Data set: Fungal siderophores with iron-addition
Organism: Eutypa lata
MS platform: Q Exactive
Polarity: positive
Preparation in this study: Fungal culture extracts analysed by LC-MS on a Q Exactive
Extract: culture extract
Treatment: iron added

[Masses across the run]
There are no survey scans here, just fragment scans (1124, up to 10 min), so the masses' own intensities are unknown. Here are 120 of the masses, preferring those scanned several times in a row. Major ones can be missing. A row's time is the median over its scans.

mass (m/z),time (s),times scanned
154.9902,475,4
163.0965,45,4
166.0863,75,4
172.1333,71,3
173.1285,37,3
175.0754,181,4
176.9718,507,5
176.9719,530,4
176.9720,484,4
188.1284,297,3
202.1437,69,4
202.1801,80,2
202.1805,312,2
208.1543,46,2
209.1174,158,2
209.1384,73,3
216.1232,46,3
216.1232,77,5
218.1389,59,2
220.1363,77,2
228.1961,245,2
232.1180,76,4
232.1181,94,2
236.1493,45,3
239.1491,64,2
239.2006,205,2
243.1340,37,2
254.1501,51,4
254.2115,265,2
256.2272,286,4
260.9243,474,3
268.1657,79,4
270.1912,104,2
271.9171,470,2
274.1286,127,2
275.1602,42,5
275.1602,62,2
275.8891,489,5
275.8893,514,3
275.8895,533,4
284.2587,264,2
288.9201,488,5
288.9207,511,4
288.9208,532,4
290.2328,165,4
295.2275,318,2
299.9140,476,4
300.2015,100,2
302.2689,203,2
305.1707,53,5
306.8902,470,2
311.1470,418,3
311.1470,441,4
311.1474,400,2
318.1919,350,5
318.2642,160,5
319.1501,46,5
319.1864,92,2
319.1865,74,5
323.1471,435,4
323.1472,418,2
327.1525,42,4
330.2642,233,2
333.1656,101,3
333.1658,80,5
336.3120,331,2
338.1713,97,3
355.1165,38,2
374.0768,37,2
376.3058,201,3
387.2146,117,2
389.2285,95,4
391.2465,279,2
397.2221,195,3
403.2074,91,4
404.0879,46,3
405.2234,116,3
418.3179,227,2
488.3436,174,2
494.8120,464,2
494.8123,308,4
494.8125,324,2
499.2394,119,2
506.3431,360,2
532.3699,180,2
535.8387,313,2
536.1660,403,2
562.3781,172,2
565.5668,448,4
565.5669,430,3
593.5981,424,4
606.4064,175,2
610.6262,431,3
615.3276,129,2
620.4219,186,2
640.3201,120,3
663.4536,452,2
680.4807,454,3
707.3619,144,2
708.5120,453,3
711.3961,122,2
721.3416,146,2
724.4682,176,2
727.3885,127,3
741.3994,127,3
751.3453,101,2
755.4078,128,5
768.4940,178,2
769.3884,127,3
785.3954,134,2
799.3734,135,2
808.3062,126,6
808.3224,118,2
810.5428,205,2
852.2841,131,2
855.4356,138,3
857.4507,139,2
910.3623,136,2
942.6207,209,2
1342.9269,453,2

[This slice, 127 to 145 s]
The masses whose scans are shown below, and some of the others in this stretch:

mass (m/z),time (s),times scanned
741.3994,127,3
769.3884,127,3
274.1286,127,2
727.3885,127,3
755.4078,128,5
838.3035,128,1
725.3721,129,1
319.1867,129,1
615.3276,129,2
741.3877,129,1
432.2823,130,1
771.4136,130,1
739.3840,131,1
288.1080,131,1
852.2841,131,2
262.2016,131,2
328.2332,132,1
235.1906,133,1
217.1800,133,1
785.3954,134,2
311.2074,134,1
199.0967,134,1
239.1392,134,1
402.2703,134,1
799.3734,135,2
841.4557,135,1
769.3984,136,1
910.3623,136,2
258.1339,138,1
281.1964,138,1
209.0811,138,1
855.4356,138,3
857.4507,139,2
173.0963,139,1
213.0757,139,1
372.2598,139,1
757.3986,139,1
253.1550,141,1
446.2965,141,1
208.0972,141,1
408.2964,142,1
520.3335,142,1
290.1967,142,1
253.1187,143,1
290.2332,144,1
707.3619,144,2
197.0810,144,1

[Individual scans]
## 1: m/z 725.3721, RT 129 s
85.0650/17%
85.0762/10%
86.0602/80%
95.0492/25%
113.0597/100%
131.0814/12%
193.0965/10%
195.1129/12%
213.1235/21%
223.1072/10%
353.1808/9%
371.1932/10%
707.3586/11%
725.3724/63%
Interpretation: C33H53N6O12+; most likely C33H52N6O12 as [M+H]+. No structure assigned.
Annotated peaks: m/z 85.0650 C5H9O+; m/z 85.0762 C4H9N2+; m/z 86.0602 C4H8NO+; m/z 95.0492 C6H7O+; m/z 113.0597 C6H9O2+; m/z 131.0814 C5H11N2O2+; m/z 193.0965 C10H13N2O2+; m/z 195.1129 C10H15N2O2+; m/z 213.1235 C10H17N2O3+; m/z 223.1072 C11H15N2O3+; m/z 371.1932 C16H27N4O6+; m/z 707.3586 C33H51N6O11+ loss of H2O; m/z 725.3724 C33H53N6O12+ precursor

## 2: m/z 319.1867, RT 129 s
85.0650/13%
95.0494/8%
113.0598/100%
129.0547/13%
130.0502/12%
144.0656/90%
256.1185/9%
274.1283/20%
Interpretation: Best ion formula, uncertain: C14H27N2O6+.
Annotated peaks: m/z 85.0650 C5H9O+; m/z 95.0494 C6H7O+; m/z 113.0598 C6H9O2+; m/z 129.0547 C6H9O3+ loss of C8H18N2O3; m/z 130.0502 C5H8NO3+ loss of C9H19NO3; m/z 144.0656 C6H10NO3+ loss of C8H17NO3; m/z 256.1185 C12H18NO5+; m/z 274.1283 C12H20NO6+ loss of C2H7N

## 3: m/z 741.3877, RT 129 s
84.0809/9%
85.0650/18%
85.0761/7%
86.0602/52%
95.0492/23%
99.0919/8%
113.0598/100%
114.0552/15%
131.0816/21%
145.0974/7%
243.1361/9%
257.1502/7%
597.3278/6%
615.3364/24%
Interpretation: By mass alone: 145.0974 C6H13N2O2+, 131.0816 C5H11N2O2+, 114.0552 C5H8NO2+, 113.0598 C6H9O2+, 99.0919 C5H11N2+, 95.0492 C6H7O+, 86.0602 C4H8NO+, 85.0761 C4H9N2+, 85.0650 C5H9O+, 84.0809 C5H10N+.

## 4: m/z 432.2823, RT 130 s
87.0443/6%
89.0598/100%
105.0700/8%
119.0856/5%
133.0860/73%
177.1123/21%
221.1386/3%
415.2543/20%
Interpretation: Likely Nonaethylene glycol, OCCOCCOCCOCCOCCOCCOCCOCCOCCO (C18H38O10, [M+NH4]+). Likely class: Organooxygen compounds.
Annotated peaks: m/z 87.0443 C4H7O2+; m/z 89.0598 C4H9O2+ from *CCOCCO; m/z 105.0700 C8H9+; m/z 119.0856 C9H11+; m/z 133.0860 C6H13O3+ from *CCOCCOCCO; m/z 177.1123 C8H17O4+ from *CCOCCOCCOCCO; m/z 415.2543 C18H39O10+ loss of NH3
Ranked candidates for C18H38O10 [M+NH4]+: 0.88 Nonaethylene glycol, OCCOCCOCCOCCOCCOCCOCCOCCOCCO; 0.12 something else

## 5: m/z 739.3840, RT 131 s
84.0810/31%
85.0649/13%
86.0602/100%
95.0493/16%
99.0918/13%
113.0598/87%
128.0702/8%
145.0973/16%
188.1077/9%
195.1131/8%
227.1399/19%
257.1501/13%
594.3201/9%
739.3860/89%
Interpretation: By mass alone: 145.0973 C6H13N2O2+, 113.0598 C6H9O2+, 99.0918 C5H11N2+, 95.0493 C6H7O+, 86.0602 C4H8NO+, 85.0649 C5H9O+, 84.0810 C5H10N+. Possible markers: 84.0810 (lysine or pipecolate immonium).

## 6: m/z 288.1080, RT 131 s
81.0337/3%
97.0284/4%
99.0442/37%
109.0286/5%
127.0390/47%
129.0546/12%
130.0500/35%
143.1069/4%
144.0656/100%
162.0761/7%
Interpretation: C12H18NO7+; most likely C12H17NO7 as [M+H]+. No structure assigned.
Annotated peaks: m/z 97.0284 C5H5O2+ loss of C7H13NO5; m/z 99.0442 C5H7O2+ loss of C7H11NO5; m/z 109.0286 C6H5O2+ loss of C6H13NO5; m/z 127.0390 C6H7O3+ loss of C6H11NO4; m/z 129.0546 C6H9O3+ loss of C6H9NO4; m/z 130.0500 C5H8NO3+ loss of C7H10O4; m/z 144.0656 C6H10NO3+ loss of C6H8O4; m/z 162.0761 C6H12NO4+ loss of C6H6O3

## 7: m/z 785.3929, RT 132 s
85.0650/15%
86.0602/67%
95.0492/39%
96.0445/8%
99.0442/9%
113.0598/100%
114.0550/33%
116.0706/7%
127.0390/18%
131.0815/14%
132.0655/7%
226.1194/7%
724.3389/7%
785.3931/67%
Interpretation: C35H57N6O14+; most likely C35H56N6O14 as [M+H]+. No structure assigned.
Annotated peaks: m/z 85.0650 C5H9O+; m/z 86.0602 C4H8NO+; m/z 95.0492 C6H7O+; m/z 96.0445 C5H6NO+; m/z 99.0442 C5H7O2+; m/z 113.0598 C6H9O2+; m/z 114.0550 C5H8NO2+; m/z 116.0706 C5H10NO2+; m/z 127.0390 C6H7O3+; m/z 131.0815 C5H11N2O2+; m/z 132.0655 C5H10NO3+; m/z 226.1194 C10H16N3O3+; m/z 724.3389 C33H50N5O13+ loss of C2H7NO; m/z 785.3931 C35H57N6O14+ precursor
Ranked candidates for C35H56N6O14 [M+H]+: 0.16 Deferrihydroxycoprogen, CC(=O)NC(CCCN(O)C(=O)C=C(C)C(O)CO)C(=O)OCCC(C)=CC(=O)N(O)CCCC1N=C(O)C(CCCN(O)C(=O)C=C(C)CCO)N=C1O; 0.04 CC(=CC(=O)N(O)CCCC(C(=O)OCCC(C)=CC(=O)N(O)CCCC1N=C(O)C(CCCN(O)C(=O)C=C(C)CC(=O)O)N=C1O)[N+](C)(C)[O-])CCO (in silico); 0.80 something else

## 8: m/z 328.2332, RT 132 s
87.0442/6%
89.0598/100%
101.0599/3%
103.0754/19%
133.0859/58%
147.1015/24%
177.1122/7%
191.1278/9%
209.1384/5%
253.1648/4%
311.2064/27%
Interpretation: C14H34NO7+; most likely C14H30O7 as [M+NH4]+. No structure assigned.
Annotated peaks: m/z 87.0442 C4H7O2+; m/z 89.0598 C4H9O2+; m/z 103.0754 C5H11O2+; m/z 133.0859 C6H13O3+; m/z 147.1015 C7H15O3+; m/z 177.1122 C8H17O4+; m/z 209.1384 C9H21O5+ loss of C5H13NO2; m/z 311.2064 C14H31O7+ loss of NH3
Ranked candidates for C14H30O7 [M+NH4]+: 0.10 OCCCOCCOCCOCCOCCOCCCO; 0.05 OCCCOCCCOCCOCCOCCOCCO (in silico); 0.04 CC(O)COC(C)COCCOCCOCCOCCO (in silico); 0.81 something else

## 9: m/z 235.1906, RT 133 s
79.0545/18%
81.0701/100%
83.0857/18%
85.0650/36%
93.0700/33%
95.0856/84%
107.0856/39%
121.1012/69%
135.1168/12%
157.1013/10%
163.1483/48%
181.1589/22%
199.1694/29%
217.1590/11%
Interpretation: The ion is C12H27O4+.
Annotated peaks: m/z 79.0545 C6H7+; m/z 81.0701 C6H9+; m/z 83.0857 C6H11+; m/z 85.0650 C5H9O+; m/z 93.0700 C7H9+; m/z 95.0856 C7H11+; m/z 107.0856 C8H11+; m/z 121.1012 C9H13+; m/z 135.1168 C10H15+; m/z 163.1483 C12H19+; m/z 181.1589 C12H21O+ loss of 3 H2O; m/z 199.1694 C12H23O2+ loss of 2 H2O

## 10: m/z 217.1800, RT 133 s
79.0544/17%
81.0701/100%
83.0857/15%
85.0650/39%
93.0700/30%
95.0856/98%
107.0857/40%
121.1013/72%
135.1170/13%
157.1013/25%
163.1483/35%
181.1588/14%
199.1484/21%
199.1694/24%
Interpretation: C12H25O3+; most likely C12H24O3 as [M+H]+. No structure assigned.
Annotated peaks: m/z 79.0544 C6H7+; m/z 81.0701 C6H9+; m/z 83.0857 C6H11+ loss of C6H14O3; m/z 85.0650 C5H9O+ loss of C7H16O2; m/z 93.0700 C7H9+; m/z 95.0856 C7H11+; m/z 107.0857 C8H11+; m/z 121.1013 C9H13+; m/z 135.1170 C10H15+; m/z 163.1483 C12H19+ loss of 3 H2O; m/z 181.1588 C12H21O+ loss of 2 H2O; m/z 199.1694 C12H23O2+ loss of H2O
Ranked candidates for C12H24O3 [M+H]+: 0.07 11,12,15-trinorcycloneran-3,7,10-triol, CC1C(C(C)(O)CCCO)CCC1(C)O; 0.06 11,12-dihydroxydodecan-2-one, CC(=O)CCCCCCCCC(O)CO; 0.87 something else

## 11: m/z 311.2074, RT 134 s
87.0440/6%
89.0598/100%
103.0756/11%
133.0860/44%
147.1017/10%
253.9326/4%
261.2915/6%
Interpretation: Elutes with scan 8, and together they fit one molecule, C14H30O7, as [M+NH4]+ there and [M+H]+ here. So this ion is probably C14H31O7+.
Annotated peaks: m/z 87.0440 C4H7O2+; m/z 89.0598 C4H9O2+; m/z 103.0756 C5H11O2+; m/z 133.0860 C6H13O3+ loss of C8H18O4; m/z 147.1017 C7H15O3+ loss of C7H16O4
Ranked candidates for C14H30O7 [M+H]+: 0.08 CC(O)COC(C)COCCOCCOCCOCCO (in silico); 0.07 CC(CO)OCC(C)OCCOCCOCCOCCO (in silico); 0.03 CC(O)COCCOCCOCCOCCOCC(C)O (in silico); 0.82 something else

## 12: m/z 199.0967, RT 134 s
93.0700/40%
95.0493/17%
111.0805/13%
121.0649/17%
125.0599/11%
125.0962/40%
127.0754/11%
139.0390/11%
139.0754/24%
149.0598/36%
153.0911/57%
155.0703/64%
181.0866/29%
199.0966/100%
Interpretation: C10H15O4+; most likely C10H14O4 as [M+H]+. No structure assigned.
Annotated peaks: m/z 93.0700 C7H9+ loss of C3H6O4; m/z 95.0493 C6H7O+ loss of C4H8O3; m/z 111.0805 C7H11O+ loss of C3H4O3; m/z 121.0649 C8H9O+ loss of C2H6O3; m/z 125.0599 C7H9O2+ loss of C3H6O2; m/z 125.0962 C8H13O+ loss of C2H2O3; m/z 127.0754 C7H11O2+ loss of C3H4O2; m/z 139.0390 C7H7O3+ loss of C3H8O; m/z 139.0754 C8H11O2+ loss of C2H4O2; m/z 149.0598 C9H9O2+; m/z 153.0911 C9H13O2+ loss of CH2O2; m/z 155.0703 C8H11O3+ loss of C2H4O; m/z 181.0866 C10H13O3+ loss of H2O; m/z 199.0966 C10H15O4+ precursor

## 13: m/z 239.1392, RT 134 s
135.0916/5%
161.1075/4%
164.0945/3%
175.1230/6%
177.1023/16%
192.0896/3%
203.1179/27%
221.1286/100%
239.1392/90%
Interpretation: C12H19N2O3+; most likely C12H18N2O3 as [M+H]+. No structure assigned.
Annotated peaks: m/z 135.0916 C8H11N2+ loss of C4H8O3; m/z 175.1230 C11H15N2+ loss of CH2O2 + H2O; m/z 177.1023 C10H13N2O+ loss of C2H6O2; m/z 203.1179 C12H15N2O+ loss of 2 H2O; m/z 221.1286 C12H17N2O2+ loss of H2O; m/z 239.1392 C12H19N2O3+ precursor

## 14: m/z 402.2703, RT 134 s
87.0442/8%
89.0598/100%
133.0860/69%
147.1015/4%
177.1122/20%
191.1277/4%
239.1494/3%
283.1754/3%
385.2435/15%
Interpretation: C17H40NO9+; most likely C17H36O9 as [M+NH4]+. No structure assigned. Likely class: Organooxygen compounds.
Annotated peaks: m/z 87.0442 C4H7O2+; m/z 89.0598 C4H9O2+; m/z 133.0860 C6H13O3+; m/z 177.1122 C8H17O4+; m/z 385.2435 C17H37O9+ loss of NH3
Ranked candidates for C17H36O9 [M+NH4]+: 0.23 COCCOCCOCCOCCOCCOCCOCCOCCO; 0.06 OCCOCCOCCOCCCOCCOCCOCCOCCO (in silico); 0.03 OCCOCCOCCCOCCOCCOCCOCCOCCO (in silico); 0.68 something else

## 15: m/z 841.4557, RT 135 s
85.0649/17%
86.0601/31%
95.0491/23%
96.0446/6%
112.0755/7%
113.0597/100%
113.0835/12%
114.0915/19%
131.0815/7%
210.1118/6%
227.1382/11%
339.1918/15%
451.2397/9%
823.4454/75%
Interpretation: Precursor loses H2O to 823.4454. By mass alone: 131.0815 C5H11N2O2+, 114.0915 C6H12NO+, 113.0597 C6H9O2+, 112.0755 C6H10NO+, 96.0446 C5H6NO+, 95.0491 C6H7O+, 86.0601 C4H8NO+, 85.0649 C5H9O+.

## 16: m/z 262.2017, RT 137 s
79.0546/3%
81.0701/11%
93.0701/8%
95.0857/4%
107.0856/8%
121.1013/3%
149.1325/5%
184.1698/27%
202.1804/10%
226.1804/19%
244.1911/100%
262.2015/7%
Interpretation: C13H28NO4+; most likely C13H27NO4 as [M+H]+. No structure assigned.
Annotated peaks: m/z 81.0701 C6H9+; m/z 93.0701 C7H9+; m/z 107.0856 C8H11+; m/z 149.1325 C11H17+; m/z 184.1698 C11H22NO+ loss of C2H6O3; m/z 202.1804 C11H24NO2+ loss of C2H4O2; m/z 226.1804 C13H24NO2+ loss of 2 H2O; m/z 244.1911 C13H26NO3+ loss of H2O; m/z 262.2015 C13H28NO4+ precursor

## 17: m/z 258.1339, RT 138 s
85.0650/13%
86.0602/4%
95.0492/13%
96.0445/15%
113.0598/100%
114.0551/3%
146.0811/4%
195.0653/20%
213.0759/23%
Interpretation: The ion is C12H20NO5+.
Annotated peaks: m/z 85.0650 C5H9O+ loss of C7H11NO4; m/z 86.0602 C4H8NO+ loss of C8H12O4; m/z 95.0492 C6H7O+ loss of C6H13NO4; m/z 96.0445 C5H6NO+ loss of C7H14O4; m/z 113.0598 C6H9O2+ loss of C6H11NO3; m/z 195.0653 C10H11O4+; m/z 213.0759 C10H13O5+ loss of C2H7N

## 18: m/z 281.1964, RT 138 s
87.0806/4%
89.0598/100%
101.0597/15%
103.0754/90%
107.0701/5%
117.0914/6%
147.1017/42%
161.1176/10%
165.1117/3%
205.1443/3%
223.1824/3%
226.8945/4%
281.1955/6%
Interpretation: C13H29O6+; most likely C13H28O6 as [M+H]+. No structure assigned. Likely class: Organooxygen compounds.
Annotated peaks: m/z 87.0806 C5H11O+ loss of C8H18O5; m/z 89.0598 C4H9O2+ loss of C9H20O4; m/z 101.0597 C5H9O2+; m/z 103.0754 C5H11O2+ loss of C8H18O4; m/z 107.0701 C4H11O3+ loss of C9H18O3; m/z 117.0914 C6H13O2+ loss of C7H16O4; m/z 147.1017 C7H15O3+ loss of C6H14O3; m/z 161.1176 C8H17O3+ loss of C5H12O3; m/z 281.1955 C13H29O6+ precursor

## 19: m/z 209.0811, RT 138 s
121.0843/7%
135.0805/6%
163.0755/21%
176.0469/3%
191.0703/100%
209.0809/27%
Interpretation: C11H13O4+; most likely C11H12O4 as [M+H]+. No structure assigned.
Annotated peaks: m/z 135.0805 C9H11O+ loss of C2H2O3; m/z 163.0755 C10H11O2+ loss of CH2O2; m/z 191.0703 C11H11O3+ loss of H2O; m/z 209.0809 C11H13O4+ precursor

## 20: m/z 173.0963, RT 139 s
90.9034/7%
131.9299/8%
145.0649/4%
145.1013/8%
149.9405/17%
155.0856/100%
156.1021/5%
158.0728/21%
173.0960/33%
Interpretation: The ion is C12H13O+.
Annotated peaks: m/z 145.1013 C11H13+ loss of CO; m/z 155.0856 C12H11+ loss of H2O; m/z 158.0728 C11H10O+•; m/z 173.0960 C12H13O+ precursor

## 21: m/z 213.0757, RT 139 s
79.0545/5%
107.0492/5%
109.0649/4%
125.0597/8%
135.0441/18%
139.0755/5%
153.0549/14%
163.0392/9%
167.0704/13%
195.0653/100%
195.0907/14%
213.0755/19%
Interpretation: The ion is C10H13O5+.
Annotated peaks: m/z 79.0545 C6H7+ loss of C4H6O5; m/z 107.0492 C7H7O+ loss of C3H6O4; m/z 125.0597 C7H9O2+ loss of C3H4O3; m/z 135.0441 C8H7O2+ loss of C2H6O3; m/z 139.0755 C8H11O2+ loss of C2H2O3; m/z 153.0549 C8H9O3+ loss of C2H4O2; m/z 163.0392 C9H7O3+; m/z 167.0704 C9H11O3+ loss of CH2O2; m/z 195.0653 C10H11O4+ loss of H2O; m/z 213.0755 C10H13O5+ precursor

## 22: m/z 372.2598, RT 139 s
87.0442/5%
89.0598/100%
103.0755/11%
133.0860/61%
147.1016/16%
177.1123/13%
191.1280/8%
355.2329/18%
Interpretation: C16H38NO8+; most likely C16H34O8 as [M+NH4]+. No structure assigned. Likely class: Organooxygen compounds.
Annotated peaks: m/z 87.0442 C4H7O2+; m/z 89.0598 C4H9O2+; m/z 103.0755 C5H11O2+; m/z 133.0860 C6H13O3+; m/z 147.1016 C7H15O3+; m/z 177.1123 C8H17O4+; m/z 191.1280 C9H19O4+; m/z 355.2329 C16H35O8+ loss of NH3
Ranked candidates for C16H34O8 [M+NH4]+: 0.08 COCCOCCOCCOCCOCCOCCOCCOC; 0.06 CC(O)COC(C)COCCOCCOCCOCCOCCO (in silico); 0.04 OCCCOCCOCCOCCOCCOCCOCCCO; 0.82 something else

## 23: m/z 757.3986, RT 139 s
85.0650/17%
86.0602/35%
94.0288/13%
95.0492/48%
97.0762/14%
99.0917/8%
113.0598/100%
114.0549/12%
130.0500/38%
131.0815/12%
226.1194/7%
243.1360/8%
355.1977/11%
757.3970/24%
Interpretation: The ion is C34H57N6O13+.
Annotated peaks: m/z 85.0650 C5H9O+; m/z 86.0602 C4H8NO+; m/z 94.0288 C5H4NO+; m/z 95.0492 C6H7O+; m/z 97.0762 C5H9N2+; m/z 99.0917 C5H11N2+; m/z 113.0598 C6H9O2+; m/z 114.0549 C5H8NO2+; m/z 130.0500 C5H8NO3+; m/z 131.0815 C5H11N2O2+; m/z 226.1194 C10H16N3O3+; m/z 243.1360 C12H15N6+; m/z 355.1977 C16H27N4O5+; m/z 757.3970 C34H57N6O13+ precursor

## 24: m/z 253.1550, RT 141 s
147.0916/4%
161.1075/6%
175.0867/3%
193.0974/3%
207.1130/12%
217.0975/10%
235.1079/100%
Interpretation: Best ion formula, uncertain: C13H21N2O3+. The call may need more than this one scan. Some main peaks are unassigned, so the spectrum may be mixed.

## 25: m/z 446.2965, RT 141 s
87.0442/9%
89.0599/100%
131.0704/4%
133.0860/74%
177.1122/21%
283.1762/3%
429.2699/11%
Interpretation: C19H44NO10+; most likely C19H40O10 as [M+NH4]+. No structure assigned.
Annotated peaks: m/z 87.0442 C4H7O2+; m/z 89.0599 C4H9O2+; m/z 131.0704 C6H11O3+; m/z 133.0860 C6H13O3+; m/z 177.1122 C8H17O4+; m/z 429.2699 C19H41O10+ loss of NH3
Ranked candidates for C19H40O10 [M+NH4]+: 0.27 CC(O)COCCOCCOCCOCCOCCOCCOCCOCCO; 0.09 CC(CO)OCCOCCOCCOCCOCCOCCOCCOCCO (in silico); 0.07 nonaethylene glycol monomethyl ether, COCCOCCOCCOCCOCCOCCOCCOCCOCCO; 0.04 OCCCOCCOCCOCCOCCOCCOCCOCCOCCO (in silico); 0.53 something else

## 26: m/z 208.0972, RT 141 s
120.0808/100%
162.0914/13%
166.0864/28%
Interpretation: [M+H]+ of N-acetylphenylalanine (C11H13NO3); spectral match. CC(=O)NC(Cc1ccccc1)C(=O)O.
Annotated peaks: m/z 120.0808 C8H10N+ phenylalanine immonium; m/z 162.0914 C10H12NO+ loss of CH2O2; m/z 166.0864 C9H12NO2+ loss of C2H2O

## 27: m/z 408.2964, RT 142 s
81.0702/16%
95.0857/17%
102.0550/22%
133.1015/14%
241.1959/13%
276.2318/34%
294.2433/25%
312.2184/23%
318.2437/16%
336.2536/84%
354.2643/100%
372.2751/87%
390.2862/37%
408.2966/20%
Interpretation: Best ion formula, uncertain: C20H42NO7+.
Annotated peaks: m/z 81.0702 C6H9+; m/z 95.0857 C7H11+; m/z 102.0550 C4H8NO2+; m/z 133.1015 C10H13+; m/z 276.2318 C18H30NO+; m/z 294.2433 C18H32NO2+; m/z 318.2437 C20H32NO2+; m/z 336.2536 C20H34NO3+; m/z 354.2643 C20H36NO4+ loss of 3 H2O; m/z 372.2751 C20H38NO5+ loss of 2 H2O; m/z 390.2862 C20H40NO6+ loss of H2O; m/z 408.2966 C20H42NO7+ precursor

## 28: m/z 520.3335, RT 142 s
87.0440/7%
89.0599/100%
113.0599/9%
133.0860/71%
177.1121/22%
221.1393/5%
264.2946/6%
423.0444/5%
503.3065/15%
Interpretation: undecaethylene glycol, C22H46O12, [M+NH4]+, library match (level 2). SMILES OCCOCCOCCOCCOCCOCCOCCOCCOCCOCCOCCO Stereochemistry is not determined.
Annotated peaks: m/z 87.0440 C4H7O2+; m/z 89.0599 C4H9O2+ from *CCOCCO; m/z 133.0860 C6H13O3+ from *CCOCCOCCO; m/z 177.1121 C8H17O4+ from *CCOCCOCCOCCO; m/z 221.1393 C10H21O5+ from *CCOCCOCCOCCOCCO; m/z 503.3065 C22H47O12+ loss of NH3

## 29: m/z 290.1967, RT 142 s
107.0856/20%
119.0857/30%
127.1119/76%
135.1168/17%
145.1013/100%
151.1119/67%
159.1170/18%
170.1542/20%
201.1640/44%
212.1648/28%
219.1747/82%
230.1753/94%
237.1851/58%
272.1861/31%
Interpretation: Best ion formula, uncertain: C14H28NO5+.
Annotated peaks: m/z 107.0856 C8H11+; m/z 119.0857 C9H11+; m/z 127.1119 C8H15O+ loss of C6H13NO4; m/z 135.1168 C10H15+; m/z 145.1013 C11H13+; m/z 151.1119 C10H15O+; m/z 159.1170 C12H15+; m/z 170.1542 C10H20NO+ loss of C4H8O4; m/z 212.1648 C12H22NO2+ loss of C2H6O3; m/z 230.1753 C12H24NO3+ loss of C2H4O2; m/z 272.1861 C14H26NO4+ loss of H2O

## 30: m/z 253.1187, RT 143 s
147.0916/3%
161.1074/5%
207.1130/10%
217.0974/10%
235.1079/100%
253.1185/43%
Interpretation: C12H17N2O4+; most likely C12H16N2O4 as [M+H]+. No structure assigned.
Annotated peaks: m/z 161.1074 C10H13N2+ loss of C2H4O4; m/z 207.1130 C11H15N2O2+ loss of CH2O2; m/z 217.0974 C12H13N2O2+ loss of 2 H2O; m/z 235.1079 C12H15N2O3+ loss of H2O; m/z 253.1185 C12H17N2O4+ precursor
Ranked candidates for C12H16N2O4 [M+H]+: 0.32 3-ethyl-2,5-pyrazinedipropanoic acid, CCc1nc(CCC(=O)O)cnc1CCC(=O)O; 0.13 Cc1nc(CCC(=O)O)c(C)nc1CCC(=O)O; 0.05 OCC1Cc2nc3c(nc2CO1)C(CO)OCC3; 0.50 something else

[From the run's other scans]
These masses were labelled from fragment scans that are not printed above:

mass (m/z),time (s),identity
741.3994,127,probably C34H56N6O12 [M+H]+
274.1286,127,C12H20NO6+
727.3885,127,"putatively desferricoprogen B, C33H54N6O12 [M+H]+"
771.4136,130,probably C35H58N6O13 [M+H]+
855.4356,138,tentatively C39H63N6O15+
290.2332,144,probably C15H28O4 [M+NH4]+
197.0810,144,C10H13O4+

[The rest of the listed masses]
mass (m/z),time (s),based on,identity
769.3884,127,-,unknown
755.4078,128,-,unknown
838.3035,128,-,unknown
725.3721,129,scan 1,probably C33H52N6O12 [M+H]+
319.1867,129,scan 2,tentatively C14H27N2O6+
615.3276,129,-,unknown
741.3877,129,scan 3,unknown
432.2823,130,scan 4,"likely Nonaethylene glycol, C18H38O10 [M+NH4]+, usually a lab contaminant"
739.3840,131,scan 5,unknown
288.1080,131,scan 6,probably C12H17NO7 [M+H]+
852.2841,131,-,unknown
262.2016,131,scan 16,probably C13H27NO4 [M+H]+
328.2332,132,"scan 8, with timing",probably [M+NH4]+ of the molecule that gives 311.2074 (C14H30O7)
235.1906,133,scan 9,C12H27O4+
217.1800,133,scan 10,probably C12H24O3 [M+H]+
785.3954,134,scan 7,probably C35H56N6O14 [M+H]+
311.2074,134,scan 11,probably C14H30O7 [M+H]+
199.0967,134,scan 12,probably C10H14O4 [M+H]+
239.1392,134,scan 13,probably C12H18N2O3 [M+H]+
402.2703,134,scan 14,"probably C17H36O9 [M+NH4]+, in a PEG-type series, so probably a contaminant"
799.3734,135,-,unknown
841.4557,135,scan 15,unknown
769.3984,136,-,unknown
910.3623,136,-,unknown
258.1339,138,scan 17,C12H20NO5+
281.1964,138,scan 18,probably C13H28O6 [M+H]+
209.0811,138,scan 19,probably C11H12O4 [M+H]+
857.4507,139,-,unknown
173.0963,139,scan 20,C12H13O+
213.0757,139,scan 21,C10H13O5+
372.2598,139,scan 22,"probably C16H34O8 [M+NH4]+, in a PEG-type series, so probably a contaminant"
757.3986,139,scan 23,C34H57N6O13+
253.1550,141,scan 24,tentatively C13H21N2O3+ (the spectrum may be mixed)
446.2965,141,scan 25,"probably C19H40O10 [M+NH4]+, in a PEG-type series, so probably a contaminant"
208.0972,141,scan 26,"putatively N-acetylphenylalanine, C11H13NO3 [M+H]+"
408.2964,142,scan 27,tentatively C20H42NO7+
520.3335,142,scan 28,"putatively undecaethylene glycol, C22H46O12 [M+NH4]+, usually a lab contaminant"
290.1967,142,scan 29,tentatively C14H28NO5+
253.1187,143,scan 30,probably C12H16N2O4 [M+H]+
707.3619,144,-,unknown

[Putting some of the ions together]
- At 134 s, 2 masses probably come from one molecule, C14H30O7: 311.2074 [M+H]+ and 328.2332 [M+NH4]+.